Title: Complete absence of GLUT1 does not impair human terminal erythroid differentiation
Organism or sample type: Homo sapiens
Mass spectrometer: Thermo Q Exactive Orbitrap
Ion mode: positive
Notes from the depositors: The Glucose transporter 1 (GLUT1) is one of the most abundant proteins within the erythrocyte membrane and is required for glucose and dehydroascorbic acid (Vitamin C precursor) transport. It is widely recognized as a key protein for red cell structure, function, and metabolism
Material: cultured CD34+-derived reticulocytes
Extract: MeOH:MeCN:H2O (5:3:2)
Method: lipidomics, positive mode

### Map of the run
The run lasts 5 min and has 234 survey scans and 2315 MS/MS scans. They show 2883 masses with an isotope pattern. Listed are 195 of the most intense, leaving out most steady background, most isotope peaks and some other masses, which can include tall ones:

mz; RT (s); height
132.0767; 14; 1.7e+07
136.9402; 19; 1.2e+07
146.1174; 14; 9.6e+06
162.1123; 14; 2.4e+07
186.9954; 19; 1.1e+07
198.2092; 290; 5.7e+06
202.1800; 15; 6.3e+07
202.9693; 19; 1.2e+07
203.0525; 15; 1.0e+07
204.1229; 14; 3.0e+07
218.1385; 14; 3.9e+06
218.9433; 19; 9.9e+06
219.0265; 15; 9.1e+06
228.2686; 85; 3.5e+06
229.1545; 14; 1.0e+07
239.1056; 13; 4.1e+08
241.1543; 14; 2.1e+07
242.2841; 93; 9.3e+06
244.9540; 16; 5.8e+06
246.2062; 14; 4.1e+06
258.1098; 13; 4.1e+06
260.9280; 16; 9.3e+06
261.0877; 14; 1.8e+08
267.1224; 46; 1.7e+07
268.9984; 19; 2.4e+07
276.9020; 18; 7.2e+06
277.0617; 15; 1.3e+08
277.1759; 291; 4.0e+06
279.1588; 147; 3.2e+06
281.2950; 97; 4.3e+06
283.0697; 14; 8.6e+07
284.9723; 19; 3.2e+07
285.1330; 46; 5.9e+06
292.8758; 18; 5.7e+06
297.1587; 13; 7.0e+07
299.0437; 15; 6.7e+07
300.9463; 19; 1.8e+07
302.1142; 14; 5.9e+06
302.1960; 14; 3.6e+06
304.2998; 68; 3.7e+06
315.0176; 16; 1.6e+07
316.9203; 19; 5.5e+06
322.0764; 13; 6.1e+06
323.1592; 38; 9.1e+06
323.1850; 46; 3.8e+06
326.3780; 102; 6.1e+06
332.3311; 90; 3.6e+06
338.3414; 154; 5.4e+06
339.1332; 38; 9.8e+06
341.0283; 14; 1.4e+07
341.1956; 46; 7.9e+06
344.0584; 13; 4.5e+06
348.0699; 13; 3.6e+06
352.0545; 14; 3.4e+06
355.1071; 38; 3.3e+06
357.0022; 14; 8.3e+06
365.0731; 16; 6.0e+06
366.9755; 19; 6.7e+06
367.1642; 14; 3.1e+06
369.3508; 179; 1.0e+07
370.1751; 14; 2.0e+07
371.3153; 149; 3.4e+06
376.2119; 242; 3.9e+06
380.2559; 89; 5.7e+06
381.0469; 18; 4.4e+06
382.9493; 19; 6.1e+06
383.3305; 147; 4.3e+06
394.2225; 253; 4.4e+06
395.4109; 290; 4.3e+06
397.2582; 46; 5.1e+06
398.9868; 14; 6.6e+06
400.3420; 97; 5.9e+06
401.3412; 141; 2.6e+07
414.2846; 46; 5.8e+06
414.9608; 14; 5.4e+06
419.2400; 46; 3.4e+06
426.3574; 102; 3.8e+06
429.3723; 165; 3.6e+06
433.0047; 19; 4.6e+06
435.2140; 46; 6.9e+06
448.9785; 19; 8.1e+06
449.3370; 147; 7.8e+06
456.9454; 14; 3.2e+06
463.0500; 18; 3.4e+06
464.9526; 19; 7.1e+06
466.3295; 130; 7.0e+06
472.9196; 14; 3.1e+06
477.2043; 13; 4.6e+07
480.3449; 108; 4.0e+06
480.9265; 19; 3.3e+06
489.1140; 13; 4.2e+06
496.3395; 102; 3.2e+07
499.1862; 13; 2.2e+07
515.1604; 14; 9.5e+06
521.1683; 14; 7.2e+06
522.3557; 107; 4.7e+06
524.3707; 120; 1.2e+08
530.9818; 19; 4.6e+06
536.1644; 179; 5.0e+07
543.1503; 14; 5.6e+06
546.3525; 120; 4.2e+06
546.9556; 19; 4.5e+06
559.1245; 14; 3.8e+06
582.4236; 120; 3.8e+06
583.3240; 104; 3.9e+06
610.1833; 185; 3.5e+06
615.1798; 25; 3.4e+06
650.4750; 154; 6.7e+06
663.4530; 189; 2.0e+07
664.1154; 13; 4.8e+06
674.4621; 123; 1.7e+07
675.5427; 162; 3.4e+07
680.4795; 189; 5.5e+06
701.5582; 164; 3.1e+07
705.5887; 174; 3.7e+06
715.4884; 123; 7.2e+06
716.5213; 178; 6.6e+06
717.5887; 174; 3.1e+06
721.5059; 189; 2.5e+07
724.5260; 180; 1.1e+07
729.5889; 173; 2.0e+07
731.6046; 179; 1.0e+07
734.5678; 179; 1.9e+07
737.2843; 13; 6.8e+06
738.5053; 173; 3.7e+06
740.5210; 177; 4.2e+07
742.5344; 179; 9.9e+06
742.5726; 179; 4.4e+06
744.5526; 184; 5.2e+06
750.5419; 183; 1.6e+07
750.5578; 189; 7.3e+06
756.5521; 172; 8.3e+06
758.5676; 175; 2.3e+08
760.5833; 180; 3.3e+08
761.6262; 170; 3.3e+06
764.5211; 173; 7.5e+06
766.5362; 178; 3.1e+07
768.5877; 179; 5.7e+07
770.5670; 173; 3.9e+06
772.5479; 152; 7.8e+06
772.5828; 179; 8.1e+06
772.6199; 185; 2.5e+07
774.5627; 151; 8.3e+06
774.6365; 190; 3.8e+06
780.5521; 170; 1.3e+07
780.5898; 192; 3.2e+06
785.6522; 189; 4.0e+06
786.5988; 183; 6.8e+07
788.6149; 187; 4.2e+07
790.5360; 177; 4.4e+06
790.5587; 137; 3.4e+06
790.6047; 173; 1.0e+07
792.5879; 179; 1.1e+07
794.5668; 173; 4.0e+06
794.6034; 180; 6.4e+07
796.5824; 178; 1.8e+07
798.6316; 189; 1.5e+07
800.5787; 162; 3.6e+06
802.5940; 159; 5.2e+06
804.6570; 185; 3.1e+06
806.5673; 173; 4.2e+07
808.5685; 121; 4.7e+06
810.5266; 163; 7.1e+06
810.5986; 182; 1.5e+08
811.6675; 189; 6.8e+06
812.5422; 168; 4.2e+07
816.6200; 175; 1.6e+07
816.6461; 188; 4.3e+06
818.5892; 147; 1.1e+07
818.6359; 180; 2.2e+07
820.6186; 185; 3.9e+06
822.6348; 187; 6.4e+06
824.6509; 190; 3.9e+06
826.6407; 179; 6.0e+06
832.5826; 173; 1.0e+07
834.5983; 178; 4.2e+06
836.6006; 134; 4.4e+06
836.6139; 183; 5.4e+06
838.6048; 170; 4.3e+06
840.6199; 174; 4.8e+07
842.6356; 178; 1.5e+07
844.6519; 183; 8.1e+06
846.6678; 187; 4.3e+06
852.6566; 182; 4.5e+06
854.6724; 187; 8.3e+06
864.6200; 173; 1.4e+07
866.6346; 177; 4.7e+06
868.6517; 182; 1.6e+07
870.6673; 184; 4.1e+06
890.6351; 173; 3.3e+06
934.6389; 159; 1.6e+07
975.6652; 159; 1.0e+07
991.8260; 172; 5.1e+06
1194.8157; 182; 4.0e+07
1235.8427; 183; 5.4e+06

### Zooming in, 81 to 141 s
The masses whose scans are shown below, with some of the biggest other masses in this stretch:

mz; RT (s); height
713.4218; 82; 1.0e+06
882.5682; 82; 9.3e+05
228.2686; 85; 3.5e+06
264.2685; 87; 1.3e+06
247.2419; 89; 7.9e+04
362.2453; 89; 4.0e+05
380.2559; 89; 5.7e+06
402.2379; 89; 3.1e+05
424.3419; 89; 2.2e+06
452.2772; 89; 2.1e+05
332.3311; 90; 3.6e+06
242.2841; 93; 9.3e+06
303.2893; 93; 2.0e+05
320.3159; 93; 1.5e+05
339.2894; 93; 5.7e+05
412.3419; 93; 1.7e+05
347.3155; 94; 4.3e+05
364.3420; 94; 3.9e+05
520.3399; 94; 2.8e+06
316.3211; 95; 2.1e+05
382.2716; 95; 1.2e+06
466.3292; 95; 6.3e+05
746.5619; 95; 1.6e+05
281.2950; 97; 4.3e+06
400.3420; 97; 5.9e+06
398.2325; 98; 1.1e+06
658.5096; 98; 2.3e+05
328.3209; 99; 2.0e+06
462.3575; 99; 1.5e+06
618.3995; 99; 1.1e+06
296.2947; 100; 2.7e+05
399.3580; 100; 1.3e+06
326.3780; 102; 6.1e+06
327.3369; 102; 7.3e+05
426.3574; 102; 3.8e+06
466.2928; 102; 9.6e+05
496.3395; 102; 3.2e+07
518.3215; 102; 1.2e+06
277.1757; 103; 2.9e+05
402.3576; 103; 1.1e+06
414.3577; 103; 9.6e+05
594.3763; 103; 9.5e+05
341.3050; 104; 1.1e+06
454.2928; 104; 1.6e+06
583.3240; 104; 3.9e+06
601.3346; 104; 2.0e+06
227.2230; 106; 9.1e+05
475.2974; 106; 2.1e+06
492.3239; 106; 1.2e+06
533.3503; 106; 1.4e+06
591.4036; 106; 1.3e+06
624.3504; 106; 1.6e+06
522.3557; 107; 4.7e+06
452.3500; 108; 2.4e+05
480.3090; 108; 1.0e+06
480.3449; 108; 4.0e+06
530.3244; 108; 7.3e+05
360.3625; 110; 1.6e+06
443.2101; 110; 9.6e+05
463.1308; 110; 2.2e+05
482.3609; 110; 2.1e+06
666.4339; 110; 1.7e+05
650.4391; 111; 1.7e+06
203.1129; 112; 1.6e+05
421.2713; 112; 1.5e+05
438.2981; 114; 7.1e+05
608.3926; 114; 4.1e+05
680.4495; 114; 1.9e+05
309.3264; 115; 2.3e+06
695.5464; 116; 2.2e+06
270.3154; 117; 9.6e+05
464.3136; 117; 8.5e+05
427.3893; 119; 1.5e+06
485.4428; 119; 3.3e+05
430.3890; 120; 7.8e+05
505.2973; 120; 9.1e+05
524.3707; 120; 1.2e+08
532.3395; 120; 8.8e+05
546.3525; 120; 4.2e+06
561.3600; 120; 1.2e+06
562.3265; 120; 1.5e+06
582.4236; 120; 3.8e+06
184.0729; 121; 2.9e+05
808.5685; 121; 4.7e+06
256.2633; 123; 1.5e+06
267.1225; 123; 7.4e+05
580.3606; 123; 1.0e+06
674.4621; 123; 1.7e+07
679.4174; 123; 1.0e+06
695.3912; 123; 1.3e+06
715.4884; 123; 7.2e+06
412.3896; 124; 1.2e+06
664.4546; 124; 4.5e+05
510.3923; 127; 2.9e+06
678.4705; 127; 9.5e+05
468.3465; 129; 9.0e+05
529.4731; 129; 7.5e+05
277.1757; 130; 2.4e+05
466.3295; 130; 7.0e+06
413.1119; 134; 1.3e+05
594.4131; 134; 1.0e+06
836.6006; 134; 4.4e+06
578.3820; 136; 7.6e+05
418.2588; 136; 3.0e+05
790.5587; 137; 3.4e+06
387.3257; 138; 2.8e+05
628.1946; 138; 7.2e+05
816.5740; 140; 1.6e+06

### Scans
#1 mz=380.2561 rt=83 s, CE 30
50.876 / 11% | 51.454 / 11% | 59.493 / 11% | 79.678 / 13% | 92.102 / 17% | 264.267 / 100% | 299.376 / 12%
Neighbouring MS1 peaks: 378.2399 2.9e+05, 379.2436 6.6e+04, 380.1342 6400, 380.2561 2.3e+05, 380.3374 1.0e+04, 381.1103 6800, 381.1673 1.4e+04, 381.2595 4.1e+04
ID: Ion formula C18H39NO5P+; adduct and structure open.

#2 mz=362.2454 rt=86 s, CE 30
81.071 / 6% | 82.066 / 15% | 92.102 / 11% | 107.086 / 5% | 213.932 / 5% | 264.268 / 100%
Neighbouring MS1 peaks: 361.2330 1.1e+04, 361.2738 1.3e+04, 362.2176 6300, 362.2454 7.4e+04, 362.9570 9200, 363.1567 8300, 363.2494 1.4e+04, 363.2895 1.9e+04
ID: Neutral losses: H3PO4 to 264.268. Assigned ions: 107.086 C8H11+, 82.066 C5H8N+, 81.071 C6H9+. Ion formula C18H37NO4P+; adduct and structure open.

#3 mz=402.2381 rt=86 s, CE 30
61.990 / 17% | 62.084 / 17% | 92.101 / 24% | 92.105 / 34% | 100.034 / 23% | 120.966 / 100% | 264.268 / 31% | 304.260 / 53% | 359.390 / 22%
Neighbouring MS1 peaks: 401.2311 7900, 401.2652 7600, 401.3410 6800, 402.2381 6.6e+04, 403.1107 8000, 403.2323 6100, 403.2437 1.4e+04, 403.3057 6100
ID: Ion formula C18H38NNaO5P+; adduct and structure open. Another ion of the same compound would help confirm this. Much of the strong signal is not assigned to this ion.

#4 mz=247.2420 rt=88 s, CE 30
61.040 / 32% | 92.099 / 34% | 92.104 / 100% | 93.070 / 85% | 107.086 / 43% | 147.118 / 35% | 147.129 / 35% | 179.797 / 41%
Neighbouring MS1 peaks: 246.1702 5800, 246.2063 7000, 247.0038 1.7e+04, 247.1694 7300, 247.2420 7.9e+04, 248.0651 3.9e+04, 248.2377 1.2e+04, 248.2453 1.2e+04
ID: Tentative composition C18H31+. A better scan would help confirm this. Much of the strong signal is not assigned to this ion.

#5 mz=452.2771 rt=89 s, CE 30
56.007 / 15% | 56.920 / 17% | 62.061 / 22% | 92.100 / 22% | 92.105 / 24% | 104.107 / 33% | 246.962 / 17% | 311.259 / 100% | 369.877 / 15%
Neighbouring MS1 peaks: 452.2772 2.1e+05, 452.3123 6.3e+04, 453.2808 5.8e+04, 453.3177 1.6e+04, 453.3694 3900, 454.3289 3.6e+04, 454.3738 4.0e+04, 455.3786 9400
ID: Fragments: 311.259 C19H35O3+, 62.061 C2H8NO+. lysophosphatidylethanolamine; LPE 16:1; C21H42NO7P; [M+H]+.

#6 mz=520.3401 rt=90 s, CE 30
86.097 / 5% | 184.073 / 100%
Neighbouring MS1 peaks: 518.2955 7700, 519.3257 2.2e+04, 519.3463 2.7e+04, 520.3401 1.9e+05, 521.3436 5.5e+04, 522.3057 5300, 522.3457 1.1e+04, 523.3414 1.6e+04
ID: lysophosphatidylcholine; LPC 18:2; C26H50NO7P; [M+H]+. The chain is known only by its carbons and double bonds.

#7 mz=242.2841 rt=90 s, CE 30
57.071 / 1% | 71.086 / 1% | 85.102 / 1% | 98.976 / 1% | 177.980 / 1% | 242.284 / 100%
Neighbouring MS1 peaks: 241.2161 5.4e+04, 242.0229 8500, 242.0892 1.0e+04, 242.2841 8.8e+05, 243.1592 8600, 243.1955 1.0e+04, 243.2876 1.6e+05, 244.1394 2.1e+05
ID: Fragments: 85.102 C6H13+, 57.071 C4H9+. Ion formula C16H36N+; adduct and structure open. (p = 1.00)

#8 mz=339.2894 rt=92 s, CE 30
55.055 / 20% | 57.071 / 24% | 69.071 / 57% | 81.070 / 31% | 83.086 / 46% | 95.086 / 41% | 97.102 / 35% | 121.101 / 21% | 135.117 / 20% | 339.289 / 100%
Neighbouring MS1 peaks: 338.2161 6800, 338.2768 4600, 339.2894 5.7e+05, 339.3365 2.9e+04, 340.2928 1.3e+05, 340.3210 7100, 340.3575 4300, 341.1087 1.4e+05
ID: Fragment formulas: 97.102 C7H13+, 95.086 C7H11+, 83.086 C6H11+, 81.070 C6H9+, 69.071 C5H9+, 57.071 C4H9+. C21H39O3+; most likely C21H40O4 as [M+H-H2O]+. No structure assigned. (p = 0.97) Likely class: Glycerolipids.

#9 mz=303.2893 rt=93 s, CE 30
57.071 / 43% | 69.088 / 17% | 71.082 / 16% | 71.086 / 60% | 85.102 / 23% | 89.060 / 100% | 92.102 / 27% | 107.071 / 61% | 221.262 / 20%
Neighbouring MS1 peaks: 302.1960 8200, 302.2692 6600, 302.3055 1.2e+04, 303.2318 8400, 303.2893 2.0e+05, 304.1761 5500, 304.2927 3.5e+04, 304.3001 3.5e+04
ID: [M+H]+ of C18H38O3; a weak lead is 2-(2-tetradecoxyethoxy)ethanol, CCCCCCCCCCCCCCOCCOCCO or something close to it. (p = 0.54)

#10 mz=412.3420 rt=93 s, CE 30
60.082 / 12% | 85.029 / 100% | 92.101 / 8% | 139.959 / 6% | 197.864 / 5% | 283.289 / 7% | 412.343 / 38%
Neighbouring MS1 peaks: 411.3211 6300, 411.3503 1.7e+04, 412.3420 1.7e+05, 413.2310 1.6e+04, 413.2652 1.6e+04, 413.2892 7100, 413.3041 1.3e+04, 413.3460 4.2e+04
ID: Ion formula C24H46NO4+; adduct and structure open. (p = 0.95) Likely class: Fatty Acyls.

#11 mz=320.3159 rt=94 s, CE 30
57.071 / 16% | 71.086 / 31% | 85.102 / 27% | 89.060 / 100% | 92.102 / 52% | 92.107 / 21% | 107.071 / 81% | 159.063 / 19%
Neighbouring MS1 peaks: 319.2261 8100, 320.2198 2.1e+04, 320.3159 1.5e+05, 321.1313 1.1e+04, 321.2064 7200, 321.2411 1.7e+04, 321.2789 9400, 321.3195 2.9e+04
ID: Appears at about the same time as scan 9, and the two masses fit one molecule, C18H38O3, as [M+H]+ there and [M+NH4]+ here. The ion is then C18H42NO3+.
Chance of each structure for C18H38O3 [M+NH4]+: 2-(2-tetradecoxyethoxy)ethanol, CCCCCCCCCCCCCCOCCOCCO (50%) | none of these (50%)

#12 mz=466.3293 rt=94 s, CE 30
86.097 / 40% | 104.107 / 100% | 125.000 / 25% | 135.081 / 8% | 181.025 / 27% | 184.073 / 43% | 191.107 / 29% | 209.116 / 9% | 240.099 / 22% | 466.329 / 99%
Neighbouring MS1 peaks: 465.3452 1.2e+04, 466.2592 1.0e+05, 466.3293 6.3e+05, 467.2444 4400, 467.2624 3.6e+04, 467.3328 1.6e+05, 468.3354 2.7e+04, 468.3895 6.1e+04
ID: Assigned ions: 191.107 C12H15O2+, 184.073 C5H15NO4P+, 135.081 C9H11O+, 125.000 C2H6O4P+, 104.107 C5H14NO+, 86.097 C5H12N+. C23H49NO6P+; most likely C23H48NO6P as [M+H]+. No structure assigned. (p = 0.93)

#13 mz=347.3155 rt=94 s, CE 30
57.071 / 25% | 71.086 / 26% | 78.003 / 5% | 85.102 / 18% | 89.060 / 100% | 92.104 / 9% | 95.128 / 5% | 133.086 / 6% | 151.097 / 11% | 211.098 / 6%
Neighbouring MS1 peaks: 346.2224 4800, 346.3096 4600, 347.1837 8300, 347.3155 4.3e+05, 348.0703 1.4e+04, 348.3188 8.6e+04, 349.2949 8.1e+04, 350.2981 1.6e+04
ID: Fragments: 151.097 C6H15O4+, 85.102 C6H13+, 71.086 C5H11+, 57.071 C4H9+. Ion formula C20H43O4+; adduct and structure open. Possibly formed in the source. (p = 1.00)

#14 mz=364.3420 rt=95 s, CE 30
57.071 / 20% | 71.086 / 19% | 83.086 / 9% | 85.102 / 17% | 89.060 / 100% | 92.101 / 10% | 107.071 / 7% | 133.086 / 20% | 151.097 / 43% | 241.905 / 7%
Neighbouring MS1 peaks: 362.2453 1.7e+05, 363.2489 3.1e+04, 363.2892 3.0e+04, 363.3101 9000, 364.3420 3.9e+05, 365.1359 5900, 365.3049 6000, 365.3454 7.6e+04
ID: Peaks explained: 151.097 C6H15O4+, 57.071 C4H9+. [M+NH4]+ of C20H42O4; a weak lead is 2-[2-(2-tetradecoxyethoxy)ethoxy]ethanol, CCCCCCCCCCCCCCOCCOCCOCCO or something close to it. (p = 0.58)

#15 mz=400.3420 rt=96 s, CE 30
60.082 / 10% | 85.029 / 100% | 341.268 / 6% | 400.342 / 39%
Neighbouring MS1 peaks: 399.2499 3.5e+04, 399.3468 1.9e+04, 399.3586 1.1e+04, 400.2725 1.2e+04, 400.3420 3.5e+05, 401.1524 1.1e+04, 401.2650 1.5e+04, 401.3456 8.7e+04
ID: Assigned product ions: 85.029 C4H5O2+, 60.082 C3H10N+. Ion formula C23H46NO4+; adduct and structure open. (p = 1.00)

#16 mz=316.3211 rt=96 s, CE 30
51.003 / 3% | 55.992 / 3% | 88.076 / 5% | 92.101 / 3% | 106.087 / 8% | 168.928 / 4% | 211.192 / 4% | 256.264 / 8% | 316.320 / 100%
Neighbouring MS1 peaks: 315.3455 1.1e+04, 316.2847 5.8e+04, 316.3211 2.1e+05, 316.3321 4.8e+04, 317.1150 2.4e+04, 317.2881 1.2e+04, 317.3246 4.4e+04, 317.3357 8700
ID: Ion formula C19H42NO2+; adduct and structure open. (p = 1.00)

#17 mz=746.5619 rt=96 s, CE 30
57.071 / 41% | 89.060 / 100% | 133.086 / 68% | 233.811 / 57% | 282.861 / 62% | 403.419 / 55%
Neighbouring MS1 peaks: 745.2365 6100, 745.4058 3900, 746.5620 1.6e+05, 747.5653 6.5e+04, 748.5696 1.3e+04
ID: Tentative composition C37H80NO13+. (p = 0.72)

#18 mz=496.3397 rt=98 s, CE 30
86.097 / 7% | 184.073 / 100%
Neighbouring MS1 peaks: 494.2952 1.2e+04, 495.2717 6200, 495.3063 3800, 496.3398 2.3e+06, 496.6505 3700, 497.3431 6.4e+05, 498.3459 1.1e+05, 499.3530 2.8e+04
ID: Ion formula C24H51NO7P+; adduct and structure open. (p = 1.00)

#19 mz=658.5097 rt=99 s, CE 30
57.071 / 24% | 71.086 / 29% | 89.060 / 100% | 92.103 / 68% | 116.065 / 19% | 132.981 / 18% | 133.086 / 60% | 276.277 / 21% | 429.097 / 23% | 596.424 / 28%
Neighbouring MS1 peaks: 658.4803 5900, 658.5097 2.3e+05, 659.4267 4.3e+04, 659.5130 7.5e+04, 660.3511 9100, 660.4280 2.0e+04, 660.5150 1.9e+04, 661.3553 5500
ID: C33H72NO11+; most likely C33H68O11 as [M+NH4]+. No structure assigned. (p = 0.73).
Chance of each structure for C33H68O11 [M+NH4]+: C13-Alcohol-10-ethoxylate, CCCCCCCCCCCCCOCCOCCOCCOCCOCCOCCOCCOCCOCCOCCO (14%) | none of these (86%)

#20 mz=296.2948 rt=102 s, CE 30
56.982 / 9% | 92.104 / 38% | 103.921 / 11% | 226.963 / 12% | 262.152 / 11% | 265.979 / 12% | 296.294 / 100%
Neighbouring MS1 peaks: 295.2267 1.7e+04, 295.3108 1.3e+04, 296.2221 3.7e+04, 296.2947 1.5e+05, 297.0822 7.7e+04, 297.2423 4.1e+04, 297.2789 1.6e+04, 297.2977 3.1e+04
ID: Ion formula C19H38NO+; adduct and structure open. Possibly formed in the source.

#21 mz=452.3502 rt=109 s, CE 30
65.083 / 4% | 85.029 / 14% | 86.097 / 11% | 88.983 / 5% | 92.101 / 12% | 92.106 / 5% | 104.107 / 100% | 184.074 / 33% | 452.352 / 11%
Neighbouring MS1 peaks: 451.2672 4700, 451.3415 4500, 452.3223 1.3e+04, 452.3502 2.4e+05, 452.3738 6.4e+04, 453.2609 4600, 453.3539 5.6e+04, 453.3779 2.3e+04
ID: Tentative composition C23H51NO5P+. (p = 0.73)

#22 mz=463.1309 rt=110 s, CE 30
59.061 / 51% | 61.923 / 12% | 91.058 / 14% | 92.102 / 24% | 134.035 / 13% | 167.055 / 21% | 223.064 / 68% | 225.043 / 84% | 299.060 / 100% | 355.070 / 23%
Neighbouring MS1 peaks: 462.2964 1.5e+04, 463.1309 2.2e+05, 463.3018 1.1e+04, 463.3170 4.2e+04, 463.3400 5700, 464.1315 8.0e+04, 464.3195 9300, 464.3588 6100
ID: Reads as siloxane background ion. (p = 0.77)

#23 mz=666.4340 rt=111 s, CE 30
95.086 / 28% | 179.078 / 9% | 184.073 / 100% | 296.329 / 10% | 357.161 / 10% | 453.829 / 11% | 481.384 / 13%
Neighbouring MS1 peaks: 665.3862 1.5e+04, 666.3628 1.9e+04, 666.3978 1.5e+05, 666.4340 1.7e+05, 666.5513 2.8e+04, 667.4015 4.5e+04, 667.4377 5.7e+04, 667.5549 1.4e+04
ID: A weak lead: PC 25:1;O2, C33H64NO10P, [M+H]+. (p = 0.51) The spectrum may be mixed.

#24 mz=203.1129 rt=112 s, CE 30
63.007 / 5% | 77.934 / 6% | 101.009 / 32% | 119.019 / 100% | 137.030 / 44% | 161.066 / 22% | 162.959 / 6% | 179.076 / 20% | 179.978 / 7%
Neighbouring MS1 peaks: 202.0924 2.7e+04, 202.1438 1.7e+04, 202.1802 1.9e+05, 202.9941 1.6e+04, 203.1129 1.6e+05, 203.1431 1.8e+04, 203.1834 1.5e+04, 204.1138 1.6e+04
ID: Probably not a sample metabolite as such: magnesium adduct ion, MgC8H19O4+. (p = 0.80)

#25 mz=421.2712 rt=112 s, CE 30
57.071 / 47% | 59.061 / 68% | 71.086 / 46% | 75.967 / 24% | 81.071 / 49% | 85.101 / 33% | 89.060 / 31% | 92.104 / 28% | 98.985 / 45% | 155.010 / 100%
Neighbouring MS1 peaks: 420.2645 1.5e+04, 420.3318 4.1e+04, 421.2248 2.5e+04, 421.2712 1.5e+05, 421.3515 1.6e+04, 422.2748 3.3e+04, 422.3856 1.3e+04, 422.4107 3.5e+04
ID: Assigned ions: 155.010 C3H8O5P+, 81.071 C6H9+, 71.086 C5H11+, 57.071 C4H9+. Tentative composition C21H42O6P+. (p = 0.73).
Chance of each structure for C21H41O6P [M+H]+: CPA(18:0/0:0), CCCCCCCCCCCCCCCCCC(=O)OCC1COP(=O)(O)O1 (29%) | none of these (71%)

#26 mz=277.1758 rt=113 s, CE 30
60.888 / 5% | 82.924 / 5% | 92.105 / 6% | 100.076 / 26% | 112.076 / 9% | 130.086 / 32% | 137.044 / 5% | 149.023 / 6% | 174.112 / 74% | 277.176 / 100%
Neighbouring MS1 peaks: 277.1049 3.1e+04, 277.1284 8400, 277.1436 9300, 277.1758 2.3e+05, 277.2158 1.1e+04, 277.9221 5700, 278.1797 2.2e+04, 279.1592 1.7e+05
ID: Assigned product ions: 174.112 C8H16NO3+, 149.023 C8H5O3+, 130.086 C6H12NO2+, 112.076 C6H10NO+, 100.076 C5H10NO+. Tentative composition C12H25N2O5+. (p = 0.81)

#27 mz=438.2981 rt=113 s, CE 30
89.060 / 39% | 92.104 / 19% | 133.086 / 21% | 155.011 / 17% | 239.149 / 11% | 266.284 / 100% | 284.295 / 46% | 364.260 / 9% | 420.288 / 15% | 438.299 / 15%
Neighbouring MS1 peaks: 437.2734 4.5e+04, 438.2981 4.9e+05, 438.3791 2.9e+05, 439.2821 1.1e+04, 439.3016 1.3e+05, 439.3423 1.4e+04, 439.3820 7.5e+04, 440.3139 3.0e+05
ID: Neutral losses: H2O to 420.288. Ion formula C21H45NO6P+; adduct and structure open. A better scan would help confirm this. (p = 0.98)

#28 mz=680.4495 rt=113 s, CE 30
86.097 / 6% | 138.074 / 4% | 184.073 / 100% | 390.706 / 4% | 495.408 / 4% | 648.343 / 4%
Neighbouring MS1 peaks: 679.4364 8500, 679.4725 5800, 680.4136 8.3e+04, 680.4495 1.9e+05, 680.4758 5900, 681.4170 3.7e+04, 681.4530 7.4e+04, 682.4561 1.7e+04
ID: Tentative composition C34H67NO10P+. (p = 0.77)

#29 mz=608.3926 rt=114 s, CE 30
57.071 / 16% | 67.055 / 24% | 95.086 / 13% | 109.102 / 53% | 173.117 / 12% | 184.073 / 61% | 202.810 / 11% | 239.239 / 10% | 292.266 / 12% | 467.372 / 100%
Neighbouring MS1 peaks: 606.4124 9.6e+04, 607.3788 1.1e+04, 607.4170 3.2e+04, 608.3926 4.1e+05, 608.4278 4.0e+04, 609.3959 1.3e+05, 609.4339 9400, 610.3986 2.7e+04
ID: Tentative composition C30H59NO9P+. A better scan would help confirm this. (p = 0.80)

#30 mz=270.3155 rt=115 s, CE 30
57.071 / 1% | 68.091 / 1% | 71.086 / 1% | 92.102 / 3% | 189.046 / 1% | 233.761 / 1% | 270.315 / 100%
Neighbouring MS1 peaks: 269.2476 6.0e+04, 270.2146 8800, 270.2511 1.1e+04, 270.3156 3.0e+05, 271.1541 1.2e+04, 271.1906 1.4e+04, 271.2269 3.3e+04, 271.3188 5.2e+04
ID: Ion formula C18H40N+; adduct and structure open.

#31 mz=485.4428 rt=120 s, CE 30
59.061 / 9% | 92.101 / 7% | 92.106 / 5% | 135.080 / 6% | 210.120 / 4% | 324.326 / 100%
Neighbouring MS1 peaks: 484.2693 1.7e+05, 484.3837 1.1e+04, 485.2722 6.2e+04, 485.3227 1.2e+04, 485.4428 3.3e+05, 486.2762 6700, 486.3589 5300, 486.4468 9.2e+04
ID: Small ions: 135.080 C9H11O+. Ranked ion formulas (unconfirmed): C27H57N4O3+ 0.69. The first would be C27H56N4O3 as [M+H]+.

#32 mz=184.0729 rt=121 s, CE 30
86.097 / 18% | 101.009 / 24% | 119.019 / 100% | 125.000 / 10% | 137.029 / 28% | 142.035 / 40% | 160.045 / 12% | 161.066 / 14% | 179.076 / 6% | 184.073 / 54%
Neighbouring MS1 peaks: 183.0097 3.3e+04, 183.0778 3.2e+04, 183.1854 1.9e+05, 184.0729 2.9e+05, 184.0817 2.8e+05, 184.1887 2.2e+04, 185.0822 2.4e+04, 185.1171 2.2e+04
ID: Ion formula C5H15NO4P+; adduct and structure open. Possibly formed in the source. Much of the strong signal is not assigned to this ion. The spectrum may be mixed.

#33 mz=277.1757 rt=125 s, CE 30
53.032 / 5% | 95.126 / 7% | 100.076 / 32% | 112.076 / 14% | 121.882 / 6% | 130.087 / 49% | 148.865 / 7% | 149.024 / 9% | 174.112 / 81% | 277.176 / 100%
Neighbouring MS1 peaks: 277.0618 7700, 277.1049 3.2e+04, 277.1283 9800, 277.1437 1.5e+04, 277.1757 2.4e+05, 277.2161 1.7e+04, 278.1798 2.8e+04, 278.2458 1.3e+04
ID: Fragment formulas: 174.112 C8H16NO3+, 130.087 C6H12NO2+. Tentative composition C12H25N2O5+. (p = 0.81)

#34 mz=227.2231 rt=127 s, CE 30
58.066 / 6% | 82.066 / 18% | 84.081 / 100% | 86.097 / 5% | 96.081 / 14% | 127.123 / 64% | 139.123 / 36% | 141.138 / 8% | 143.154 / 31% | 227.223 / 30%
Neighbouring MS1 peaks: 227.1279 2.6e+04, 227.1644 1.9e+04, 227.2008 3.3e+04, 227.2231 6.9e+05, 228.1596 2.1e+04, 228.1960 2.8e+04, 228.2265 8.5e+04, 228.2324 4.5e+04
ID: Assigned ions: 127.123 C7H15N2+, 84.081 C5H10N+. C12H27N4+; most likely C12H26N4 as [M+H]+. No structure assigned. (p = 0.99).
Chance of each structure for C12H26N4 [M+H]+: 1,5,9,13-tetrazacyclohexadec-13-ene, C1=NCCCNCCCNCCCNCC1 (28%) | 2-[4-(1,3-diazinan-2-yl)butyl]-1,3-diazinane, C1CNC(CCCCC2NCCCN2)NC1 (6%) | 1,4,8,11-tetrazabicyclo[6.6.2]hexadecane, C1CNCCN2CCCNCCN(C1)CC2 (5%) | 1-[4-(1,3-diazinan-2-yl)butyl]-1,3-diazinane, C1CNC(CCCCN2CCCNC2)NC1 (3%) | none of these (58%)

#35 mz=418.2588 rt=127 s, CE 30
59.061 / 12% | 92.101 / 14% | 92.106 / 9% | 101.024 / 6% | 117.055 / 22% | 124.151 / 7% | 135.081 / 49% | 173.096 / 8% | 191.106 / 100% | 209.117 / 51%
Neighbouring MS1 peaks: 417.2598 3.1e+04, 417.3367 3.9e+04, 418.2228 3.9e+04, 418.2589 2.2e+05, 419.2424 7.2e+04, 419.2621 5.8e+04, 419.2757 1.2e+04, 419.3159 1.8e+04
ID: Fragments: 209.117 C12H17O3+, 191.106 C12H15O2+, 173.096 C12H13O+, 135.081 C9H11O+, 117.055 C5H9O3+, 101.024 C4H5O3+. C24H36NO5+; most likely C24H32O5 as [M+NH4]+. No structure assigned. (p = 0.98). Likely class: Benzene and substituted derivatives.
Chance of each structure for C24H32O5 [M+NH4]+: CCCOCC(O)COc1ccc(C(C)(C)c2ccc(OCC3CO3)cc2)cc1 (27%) | CC(C)OCC(O)COc1ccc(C(C)(C)c2ccc(OCC3CO3)cc2)cc1 (in silico) (16%) | none of these (57%)

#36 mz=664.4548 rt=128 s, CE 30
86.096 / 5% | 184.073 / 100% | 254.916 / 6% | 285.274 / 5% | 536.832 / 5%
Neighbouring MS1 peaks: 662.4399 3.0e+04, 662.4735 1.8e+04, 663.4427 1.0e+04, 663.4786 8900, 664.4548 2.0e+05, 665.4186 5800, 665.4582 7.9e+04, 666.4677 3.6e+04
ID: Fragment formulas: 184.073 C5H15NO4P+, 86.096 C5H12N+. Ion formula C34H67NO9P+; adduct and structure open. (p = 0.90).
Chance of each structure: COCCCCCCCCCCCC(=O)OCC(COP(=O)([O-])OCC[N+](C)(C)C)OC(=O)CCCCCCCCCCCOC as [M+H-H2O]+ (12%) | CCCCCCCCCCCCCCCC(=O)OCCC(COP(=O)(O)OCC[N+](C)(C)C)OC(=O)CCCCCCCC=O as [M]+ (6%) | none of these (82%)

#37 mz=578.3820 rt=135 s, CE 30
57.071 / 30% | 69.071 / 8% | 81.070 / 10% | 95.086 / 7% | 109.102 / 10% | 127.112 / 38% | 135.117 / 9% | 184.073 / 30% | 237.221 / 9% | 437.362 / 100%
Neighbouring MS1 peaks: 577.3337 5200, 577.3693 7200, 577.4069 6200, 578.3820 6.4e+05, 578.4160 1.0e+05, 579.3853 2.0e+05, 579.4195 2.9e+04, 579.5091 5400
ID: Assigned product ions: 184.073 C5H15NO4P+, 127.112 C8H15O+. Ion formula C29H57NO8P+; adduct and structure open. (p = 1.00)

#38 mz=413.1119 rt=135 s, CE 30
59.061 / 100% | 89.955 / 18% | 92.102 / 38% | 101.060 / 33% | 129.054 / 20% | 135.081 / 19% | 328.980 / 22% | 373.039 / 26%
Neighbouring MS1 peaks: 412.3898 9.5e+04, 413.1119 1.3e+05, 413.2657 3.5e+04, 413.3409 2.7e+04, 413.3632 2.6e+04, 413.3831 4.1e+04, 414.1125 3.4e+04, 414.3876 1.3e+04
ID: Small ions: 135.081 C9H11O+, 101.060 C5H9O2+. The spectrum may be mixed.

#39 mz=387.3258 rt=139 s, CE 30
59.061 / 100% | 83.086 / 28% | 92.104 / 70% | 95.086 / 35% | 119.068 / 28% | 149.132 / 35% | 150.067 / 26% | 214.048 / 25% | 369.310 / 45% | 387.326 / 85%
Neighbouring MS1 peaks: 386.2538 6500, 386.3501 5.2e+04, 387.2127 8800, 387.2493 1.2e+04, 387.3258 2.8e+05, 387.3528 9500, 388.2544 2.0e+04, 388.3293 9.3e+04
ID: Small ions: 95.086 C7H11+, 83.086 C6H11+.

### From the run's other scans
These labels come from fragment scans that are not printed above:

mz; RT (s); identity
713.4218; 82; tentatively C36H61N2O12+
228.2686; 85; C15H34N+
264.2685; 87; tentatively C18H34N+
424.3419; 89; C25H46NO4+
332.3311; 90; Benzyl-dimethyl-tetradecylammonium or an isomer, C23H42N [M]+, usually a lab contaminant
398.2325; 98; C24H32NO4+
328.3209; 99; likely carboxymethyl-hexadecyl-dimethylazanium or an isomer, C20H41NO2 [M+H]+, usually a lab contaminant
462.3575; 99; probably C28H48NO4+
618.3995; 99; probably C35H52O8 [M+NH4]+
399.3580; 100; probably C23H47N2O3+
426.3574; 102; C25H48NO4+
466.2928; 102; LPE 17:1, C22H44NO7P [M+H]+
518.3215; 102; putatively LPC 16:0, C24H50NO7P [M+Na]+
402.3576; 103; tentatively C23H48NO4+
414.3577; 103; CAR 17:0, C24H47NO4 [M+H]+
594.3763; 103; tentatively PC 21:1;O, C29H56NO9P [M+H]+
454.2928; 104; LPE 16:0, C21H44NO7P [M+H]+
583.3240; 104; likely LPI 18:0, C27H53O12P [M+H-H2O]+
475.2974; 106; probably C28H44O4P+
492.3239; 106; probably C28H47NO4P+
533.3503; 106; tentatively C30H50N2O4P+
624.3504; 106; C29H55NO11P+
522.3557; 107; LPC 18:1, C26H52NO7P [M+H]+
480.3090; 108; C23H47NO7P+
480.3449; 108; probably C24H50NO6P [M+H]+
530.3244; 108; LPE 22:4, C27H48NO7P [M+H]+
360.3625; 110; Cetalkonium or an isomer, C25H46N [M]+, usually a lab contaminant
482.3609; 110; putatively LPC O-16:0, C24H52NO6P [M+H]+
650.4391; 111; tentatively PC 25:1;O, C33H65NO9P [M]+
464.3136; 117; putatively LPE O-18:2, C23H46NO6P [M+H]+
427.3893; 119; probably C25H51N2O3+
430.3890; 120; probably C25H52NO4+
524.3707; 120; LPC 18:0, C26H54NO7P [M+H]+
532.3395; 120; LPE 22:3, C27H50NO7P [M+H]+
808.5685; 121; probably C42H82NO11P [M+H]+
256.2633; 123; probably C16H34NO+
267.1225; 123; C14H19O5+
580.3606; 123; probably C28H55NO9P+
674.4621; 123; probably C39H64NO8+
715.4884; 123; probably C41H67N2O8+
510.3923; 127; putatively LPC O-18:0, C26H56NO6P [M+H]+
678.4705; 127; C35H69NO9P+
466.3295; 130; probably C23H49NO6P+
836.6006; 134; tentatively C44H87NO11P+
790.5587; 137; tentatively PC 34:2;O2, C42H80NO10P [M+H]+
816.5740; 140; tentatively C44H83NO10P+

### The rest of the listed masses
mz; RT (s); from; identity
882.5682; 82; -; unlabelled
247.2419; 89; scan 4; tentatively C18H31+ (the spectrum may be mixed)
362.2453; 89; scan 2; probably C18H37NO4P+
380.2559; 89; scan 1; probably C18H39NO5P+
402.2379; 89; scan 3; probably C18H38NNaO5P+ (the spectrum may be mixed)
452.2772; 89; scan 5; LPE 16:1, C21H42NO7P [M+H]+
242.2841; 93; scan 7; C16H36N+
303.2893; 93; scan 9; tentatively 2-(2-tetradecoxyethoxy)ethanol or an isomer, C18H38O3 [M+H]+, usually a lab contaminant
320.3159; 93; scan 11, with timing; probably [M+NH4]+ of the molecule that gives 303.2893 (tentatively 2-(2-tetradecoxyethoxy)ethanol or an isomer), usually a lab contaminant
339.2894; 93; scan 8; probably C21H40O4 [M+H-H2O]+
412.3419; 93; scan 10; C24H46NO4+
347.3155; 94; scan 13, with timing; probably [M+H]+ of the molecule that gives 364.3420 (tentatively 2-[2-(2-tetradecoxyethoxy)ethoxy]ethanol or an isomer), usually a lab contaminant
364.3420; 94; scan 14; tentatively 2-[2-(2-tetradecoxyethoxy)ethoxy]ethanol or an isomer, C20H42O4 [M+NH4]+, usually a lab contaminant
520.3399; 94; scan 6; LPC 18:2, C26H50NO7P [M+H]+
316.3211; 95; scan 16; C19H42NO2+
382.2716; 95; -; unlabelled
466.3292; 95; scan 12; probably C23H48NO6P [M+H]+
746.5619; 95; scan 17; tentatively C37H80NO13+
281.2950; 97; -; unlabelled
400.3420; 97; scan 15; C23H46NO4+
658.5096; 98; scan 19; probably C33H68O11 [M+NH4]+
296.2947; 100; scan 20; probably C19H38NO+
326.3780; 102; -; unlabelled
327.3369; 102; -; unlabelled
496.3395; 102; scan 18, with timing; probably [M+H]+ of the molecule that gives 518.3215 (putatively LPC 16:0)
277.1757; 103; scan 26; tentatively C12H25N2O5+
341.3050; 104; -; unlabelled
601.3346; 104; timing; probably [M+H]+ of the molecule that gives 583.3240 (likely LPI 18:0)
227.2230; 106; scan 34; probably C12H26N4 [M+H]+
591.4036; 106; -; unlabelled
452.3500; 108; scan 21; tentatively C23H51NO5P+
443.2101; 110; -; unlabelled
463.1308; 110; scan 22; probably a siloxane background ion
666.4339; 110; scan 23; tentatively PC 25:1;O2, C33H64NO10P [M+H]+ (the spectrum may be mixed)
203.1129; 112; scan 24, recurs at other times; probably a magnesium adduct ion (perhaps background, or a peak's tail)
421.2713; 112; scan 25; tentatively C21H42O6P+
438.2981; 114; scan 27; probably C21H45NO6P+
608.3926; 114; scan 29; tentatively C30H59NO9P+
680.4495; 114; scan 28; tentatively C34H67NO10P+
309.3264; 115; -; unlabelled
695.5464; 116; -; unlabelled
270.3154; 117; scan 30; probably C18H40N+
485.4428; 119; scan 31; unlabelled
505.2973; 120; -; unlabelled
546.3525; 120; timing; probably [M+Na]+ of the molecule that gives 524.3707 (LPC 18:0)
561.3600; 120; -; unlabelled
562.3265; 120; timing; probably [M+K]+ of the molecule that gives 524.3707 (LPC 18:0)
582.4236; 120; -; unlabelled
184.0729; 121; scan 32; probably C5H15NO4P+ (the spectrum may be mixed)
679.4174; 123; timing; probably [M+Na]+ of the molecule that gives 674.4621 (C39H60O8)
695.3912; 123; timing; probably [M+K]+ of the molecule that gives 674.4621 (C39H60O8)
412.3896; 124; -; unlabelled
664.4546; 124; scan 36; C34H67NO9P+
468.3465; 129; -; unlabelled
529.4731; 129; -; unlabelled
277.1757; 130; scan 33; tentatively C12H25N2O5+
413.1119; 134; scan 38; unlabelled
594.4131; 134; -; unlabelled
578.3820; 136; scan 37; C29H57NO8P+
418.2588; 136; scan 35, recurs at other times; probably C24H32O5 [M+NH4]+ (perhaps background, or a peak's tail)
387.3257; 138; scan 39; unlabelled
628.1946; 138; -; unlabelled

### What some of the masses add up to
- At 93 s, 2 masses probably come from one molecule, tentatively 2-(2-tetradecoxyethoxy)ethanol or an isomer (C18H38O3), usually a lab contaminant: 303.2893 [M+H]+ and 320.3159 [M+NH4]+.
- At 94 s, 2 masses probably come from one molecule, tentatively 2-[2-(2-tetradecoxyethoxy)ethoxy]ethanol or an isomer (C20H42O4), usually a lab contaminant: 364.3420 [M+NH4]+ and 347.3155 [M+H]+.
- At 102 s, 2 masses probably come from one molecule, putatively LPC 16:0 (C24H50NO7P): 518.3215 [M+Na]+ and 496.3395 [M+H]+.
- At 104 s, 2 masses probably come from one molecule, likely LPI 18:0 (C27H53O12P): 583.3240 [M+H-H2O]+ and 601.3346 [M+H]+.
- At 120 s, 3 masses probably come from one molecule, LPC 18:0 (C26H54NO7P): 524.3707 [M+H]+, 546.3525 [M+Na]+ and 562.3265 [M+K]+.
- At 123 s, 3 masses probably come from one molecule, C39H60O8: 674.4621 [M+NH4]+, 679.4174 [M+Na]+ and 695.3912 [M+K]+.